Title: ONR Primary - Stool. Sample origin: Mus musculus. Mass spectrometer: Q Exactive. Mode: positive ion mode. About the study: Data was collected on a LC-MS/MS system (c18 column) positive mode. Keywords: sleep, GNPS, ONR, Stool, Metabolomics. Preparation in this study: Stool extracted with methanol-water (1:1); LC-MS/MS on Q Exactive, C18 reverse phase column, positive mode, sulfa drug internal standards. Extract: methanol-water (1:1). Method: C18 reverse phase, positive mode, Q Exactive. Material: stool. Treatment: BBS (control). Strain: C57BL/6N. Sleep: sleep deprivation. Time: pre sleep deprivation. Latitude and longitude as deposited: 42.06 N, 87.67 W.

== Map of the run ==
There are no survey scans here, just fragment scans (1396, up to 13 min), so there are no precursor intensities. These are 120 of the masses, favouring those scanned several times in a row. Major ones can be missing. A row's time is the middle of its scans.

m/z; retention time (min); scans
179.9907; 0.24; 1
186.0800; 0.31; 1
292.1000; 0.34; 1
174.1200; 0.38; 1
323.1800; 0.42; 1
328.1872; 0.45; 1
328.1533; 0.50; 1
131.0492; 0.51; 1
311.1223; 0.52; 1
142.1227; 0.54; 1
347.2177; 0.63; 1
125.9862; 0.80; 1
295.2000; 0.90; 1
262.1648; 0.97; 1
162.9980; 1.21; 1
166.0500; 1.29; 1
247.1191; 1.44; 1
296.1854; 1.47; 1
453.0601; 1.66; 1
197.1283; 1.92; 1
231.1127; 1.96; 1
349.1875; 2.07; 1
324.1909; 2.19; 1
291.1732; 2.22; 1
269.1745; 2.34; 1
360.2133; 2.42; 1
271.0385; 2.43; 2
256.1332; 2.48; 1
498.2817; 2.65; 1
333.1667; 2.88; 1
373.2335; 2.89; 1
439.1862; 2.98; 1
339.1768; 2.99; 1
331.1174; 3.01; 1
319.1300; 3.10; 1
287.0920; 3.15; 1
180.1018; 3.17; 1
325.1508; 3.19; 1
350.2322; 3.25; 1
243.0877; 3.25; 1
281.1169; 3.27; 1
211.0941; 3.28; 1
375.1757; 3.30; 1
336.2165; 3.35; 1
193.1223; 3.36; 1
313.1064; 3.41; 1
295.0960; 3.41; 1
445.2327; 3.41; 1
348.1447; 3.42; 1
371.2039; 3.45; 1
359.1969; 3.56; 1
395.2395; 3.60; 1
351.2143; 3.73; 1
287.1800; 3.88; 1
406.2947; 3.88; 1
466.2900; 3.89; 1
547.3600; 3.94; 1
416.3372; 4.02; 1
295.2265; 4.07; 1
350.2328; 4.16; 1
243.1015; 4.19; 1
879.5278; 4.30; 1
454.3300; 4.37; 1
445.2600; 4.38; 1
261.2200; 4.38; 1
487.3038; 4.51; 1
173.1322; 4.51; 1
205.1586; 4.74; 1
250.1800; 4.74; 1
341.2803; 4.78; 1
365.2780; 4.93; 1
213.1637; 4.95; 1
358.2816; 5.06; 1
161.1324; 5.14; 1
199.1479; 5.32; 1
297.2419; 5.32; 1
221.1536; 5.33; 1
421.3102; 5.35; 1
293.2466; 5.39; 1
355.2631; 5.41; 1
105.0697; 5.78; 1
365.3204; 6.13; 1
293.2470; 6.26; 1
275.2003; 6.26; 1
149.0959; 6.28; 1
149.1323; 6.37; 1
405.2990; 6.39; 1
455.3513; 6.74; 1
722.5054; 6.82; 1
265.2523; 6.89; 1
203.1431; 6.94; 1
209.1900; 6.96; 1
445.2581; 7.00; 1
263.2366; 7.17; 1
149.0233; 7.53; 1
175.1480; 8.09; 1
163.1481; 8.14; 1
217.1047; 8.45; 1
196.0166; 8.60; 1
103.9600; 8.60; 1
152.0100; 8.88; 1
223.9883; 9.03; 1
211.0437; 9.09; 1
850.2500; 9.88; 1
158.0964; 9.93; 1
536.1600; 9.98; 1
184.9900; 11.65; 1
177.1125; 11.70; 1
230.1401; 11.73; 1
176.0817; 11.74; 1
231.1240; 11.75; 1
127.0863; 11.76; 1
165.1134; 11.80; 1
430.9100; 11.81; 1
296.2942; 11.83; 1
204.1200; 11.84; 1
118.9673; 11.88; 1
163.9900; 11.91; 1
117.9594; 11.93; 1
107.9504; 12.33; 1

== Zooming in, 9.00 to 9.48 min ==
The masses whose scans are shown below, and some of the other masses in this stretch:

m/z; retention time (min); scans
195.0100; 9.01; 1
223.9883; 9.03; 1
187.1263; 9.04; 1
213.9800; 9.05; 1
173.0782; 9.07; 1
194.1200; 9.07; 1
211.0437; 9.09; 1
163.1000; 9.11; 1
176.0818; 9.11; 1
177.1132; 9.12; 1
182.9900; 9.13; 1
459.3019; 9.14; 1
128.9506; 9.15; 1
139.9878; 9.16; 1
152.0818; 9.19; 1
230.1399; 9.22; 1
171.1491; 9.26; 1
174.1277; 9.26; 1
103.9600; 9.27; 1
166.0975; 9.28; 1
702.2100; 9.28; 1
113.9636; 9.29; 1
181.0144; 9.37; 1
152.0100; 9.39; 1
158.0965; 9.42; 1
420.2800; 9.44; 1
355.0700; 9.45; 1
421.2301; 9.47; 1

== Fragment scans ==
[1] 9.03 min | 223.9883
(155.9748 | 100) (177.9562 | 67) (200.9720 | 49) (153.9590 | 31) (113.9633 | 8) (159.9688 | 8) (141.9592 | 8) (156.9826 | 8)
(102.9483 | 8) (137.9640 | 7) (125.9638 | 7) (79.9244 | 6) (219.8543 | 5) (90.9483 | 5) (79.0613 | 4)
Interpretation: Reads as inorganic or metal-containing ion.

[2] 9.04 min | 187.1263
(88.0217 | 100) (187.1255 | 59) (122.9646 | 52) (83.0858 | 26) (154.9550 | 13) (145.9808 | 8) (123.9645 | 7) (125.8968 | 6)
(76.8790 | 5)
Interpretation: Ion formula probably C9H19N2S+. The call may need more than this one scan.
Ranked candidates for C9H18N2S [M+H]+:
  3-cyclohexyl-1,1-dimethylthiourea, CN(C)C(=S)NC1CCCCC1 (38%)
  none of these (62%)
Fragment ions:
  m/z 83.0858 C6H11+
  m/z 88.0217 C3H6NS+ loss of C6H13N
  m/z 187.1255 C9H19N2S+ (precursor)

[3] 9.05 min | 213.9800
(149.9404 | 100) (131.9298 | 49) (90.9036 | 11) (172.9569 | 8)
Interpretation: Reads as inorganic or metal-containing ion.

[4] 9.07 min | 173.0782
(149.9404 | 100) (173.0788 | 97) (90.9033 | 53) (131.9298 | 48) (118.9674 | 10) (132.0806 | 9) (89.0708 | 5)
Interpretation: Reads as inorganic or metal-containing ion.

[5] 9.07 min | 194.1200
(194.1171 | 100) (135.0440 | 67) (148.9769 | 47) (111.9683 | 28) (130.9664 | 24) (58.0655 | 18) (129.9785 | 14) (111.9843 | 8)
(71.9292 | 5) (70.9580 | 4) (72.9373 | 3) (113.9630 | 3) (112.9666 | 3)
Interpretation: Ion C11H16NO2+, likely [M+H]+ of C11H15NO2; structure open.

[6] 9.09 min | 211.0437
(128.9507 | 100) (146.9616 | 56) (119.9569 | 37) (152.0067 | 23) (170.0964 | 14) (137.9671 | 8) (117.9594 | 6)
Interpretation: Reads as inorganic or metal-containing ion.

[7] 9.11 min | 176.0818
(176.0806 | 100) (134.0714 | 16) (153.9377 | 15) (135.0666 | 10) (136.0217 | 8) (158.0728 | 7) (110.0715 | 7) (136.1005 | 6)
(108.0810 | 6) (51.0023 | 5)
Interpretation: Ion C9H10N3O+, likely [M+H]+ of C9H9N3O; structure open.

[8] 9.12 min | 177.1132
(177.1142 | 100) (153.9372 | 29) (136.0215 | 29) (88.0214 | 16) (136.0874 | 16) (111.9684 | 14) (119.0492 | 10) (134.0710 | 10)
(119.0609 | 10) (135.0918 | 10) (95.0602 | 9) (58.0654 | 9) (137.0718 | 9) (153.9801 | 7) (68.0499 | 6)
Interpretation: Ion formula probably C9H13N4+. A better scan would help confirm this.

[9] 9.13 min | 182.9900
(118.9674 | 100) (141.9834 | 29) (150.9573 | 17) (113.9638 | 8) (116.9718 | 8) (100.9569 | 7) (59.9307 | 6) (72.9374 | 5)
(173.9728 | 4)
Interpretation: Reads as inorganic or metal-containing ion.

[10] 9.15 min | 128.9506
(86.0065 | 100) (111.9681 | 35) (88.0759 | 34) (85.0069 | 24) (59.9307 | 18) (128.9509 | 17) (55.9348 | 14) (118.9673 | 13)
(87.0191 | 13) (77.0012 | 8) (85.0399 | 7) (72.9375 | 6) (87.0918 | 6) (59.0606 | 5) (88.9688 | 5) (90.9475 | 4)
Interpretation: Reads as inorganic or metal-containing ion. A better scan would help confirm this.

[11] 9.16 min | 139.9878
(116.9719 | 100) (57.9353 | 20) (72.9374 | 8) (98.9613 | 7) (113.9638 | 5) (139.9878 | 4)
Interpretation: Probably not a sample metabolite as such: nickel adduct ion, NiC4H6N2+.

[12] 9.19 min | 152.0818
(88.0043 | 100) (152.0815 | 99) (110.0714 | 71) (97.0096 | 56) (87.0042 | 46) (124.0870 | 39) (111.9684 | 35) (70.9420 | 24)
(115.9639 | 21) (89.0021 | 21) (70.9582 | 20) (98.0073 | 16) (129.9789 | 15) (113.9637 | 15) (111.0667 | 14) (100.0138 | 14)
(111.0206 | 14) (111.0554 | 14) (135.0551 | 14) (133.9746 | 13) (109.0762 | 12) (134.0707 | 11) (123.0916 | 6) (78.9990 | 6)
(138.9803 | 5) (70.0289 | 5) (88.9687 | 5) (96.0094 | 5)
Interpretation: Ion formula probably C7H10N3O+.

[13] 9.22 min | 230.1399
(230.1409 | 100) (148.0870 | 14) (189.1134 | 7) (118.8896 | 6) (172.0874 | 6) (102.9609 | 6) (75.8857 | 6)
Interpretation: Ion formula probably C12H16N5+.
Fragment ions:
  m/z 148.0870 C8H10N3+ loss of C4H6N2
  m/z 172.0874 C10H10N3+ loss of C2H6N2
  m/z 189.1134 C10H13N4+ loss of C2H3N
  m/z 230.1409 C12H16N5+ (precursor)

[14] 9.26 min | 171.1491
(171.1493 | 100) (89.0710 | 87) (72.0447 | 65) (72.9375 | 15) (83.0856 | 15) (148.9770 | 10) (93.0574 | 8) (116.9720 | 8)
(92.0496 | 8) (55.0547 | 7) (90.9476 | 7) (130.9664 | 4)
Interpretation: [M+H]+ of C9H18N2O; best candidate, uncertain: 3-Cyclohexyl-1,1-dimethylurea, CN(C)C(=O)NC1CCCCC1.
Ranked candidates for C9H18N2O [M+H]+:
  3-Cyclohexyl-1,1-dimethylurea, CN(C)C(=O)NC1CCCCC1 (59%)
  none of these (41%)
Fragment ions:
  m/z 55.0547 C4H7+
  m/z 72.0447 C3H6NO+ loss of C6H13N
  m/z 83.0856 C6H11+ loss of C3H8N2O
  m/z 89.0710 C3H9N2O+ loss of C6H10
  m/z 92.0496 C6H6N+
  m/z 171.1493 C9H19N2O+ (precursor)

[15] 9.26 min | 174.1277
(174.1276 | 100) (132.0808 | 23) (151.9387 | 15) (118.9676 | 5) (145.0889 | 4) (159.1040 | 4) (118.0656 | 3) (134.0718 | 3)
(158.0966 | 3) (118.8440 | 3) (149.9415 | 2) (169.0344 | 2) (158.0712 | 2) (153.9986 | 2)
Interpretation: [M+H]+ of C12H15N, probably 2,2,4-Trimethyl-1,2-dihydroquinoline, CC1=CC(C)(C)Nc2ccccc21.
Ranked candidates for C12H15N [M+H]+:
  2,2,4-Trimethyl-1,2-dihydroquinoline, CC1=CC(C)(C)Nc2ccccc21 (76%)
  none of these (24%)
Fragment ions:
  m/z 118.0656 C8H8N+ loss of C4H8
  m/z 132.0808 C9H10N+ loss of C3H6
  m/z 145.0889 C10H11N+•
  m/z 158.0966 C11H12N+ loss of CH4
  m/z 159.1040 C11H13N+•
  m/z 174.1276 C12H16N+ (precursor)

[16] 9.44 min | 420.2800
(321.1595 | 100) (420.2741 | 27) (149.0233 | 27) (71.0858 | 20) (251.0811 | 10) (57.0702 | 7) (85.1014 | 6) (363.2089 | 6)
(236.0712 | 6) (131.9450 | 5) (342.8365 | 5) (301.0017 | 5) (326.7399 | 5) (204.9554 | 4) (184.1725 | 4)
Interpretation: Low-mass fragments fit 85.1014 C6H13+, 71.0858 C5H11+, 57.0702 C4H9+. No formula scored well. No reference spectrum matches.

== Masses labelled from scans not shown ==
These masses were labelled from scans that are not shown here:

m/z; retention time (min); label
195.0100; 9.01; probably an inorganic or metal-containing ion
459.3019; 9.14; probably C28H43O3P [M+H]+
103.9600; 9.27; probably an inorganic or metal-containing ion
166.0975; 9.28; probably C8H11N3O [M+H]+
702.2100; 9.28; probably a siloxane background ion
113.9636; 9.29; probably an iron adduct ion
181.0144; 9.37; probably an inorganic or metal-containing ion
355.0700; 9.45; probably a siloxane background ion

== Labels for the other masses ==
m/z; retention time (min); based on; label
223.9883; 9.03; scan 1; probably an inorganic or metal-containing ion
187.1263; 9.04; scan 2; tentatively C9H19N2S+
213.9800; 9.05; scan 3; probably an inorganic or metal-containing ion
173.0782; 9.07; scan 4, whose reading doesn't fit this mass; unlabelled
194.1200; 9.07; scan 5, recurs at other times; probably C11H15NO2 [M+H]+ (perhaps background, or a peak's tail)
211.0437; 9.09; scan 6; probably an inorganic or metal-containing ion
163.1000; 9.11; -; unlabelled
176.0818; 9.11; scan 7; probably C9H9N3O [M+H]+
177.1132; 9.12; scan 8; tentatively C9H13N4+
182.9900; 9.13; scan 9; probably an inorganic or metal-containing ion
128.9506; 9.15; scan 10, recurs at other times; probably an inorganic or metal-containing ion (perhaps background, or a peak's tail)
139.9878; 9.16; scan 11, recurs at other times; probably a nickel adduct ion (perhaps background, or a peak's tail)
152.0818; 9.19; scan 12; tentatively C7H10N3O+
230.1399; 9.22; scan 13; tentatively C12H16N5+
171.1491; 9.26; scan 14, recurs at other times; tentatively 3-Cyclohexyl-1,1-dimethylurea, C9H18N2O [M+H]+ (perhaps background, or a peak's tail)
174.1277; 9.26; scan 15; likely 2,2,4-Trimethyl-1,2-dihydroquinoline, C12H15N [M+H]+, usually a lab contaminant
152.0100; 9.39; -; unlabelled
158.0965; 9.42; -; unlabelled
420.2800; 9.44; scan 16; unlabelled
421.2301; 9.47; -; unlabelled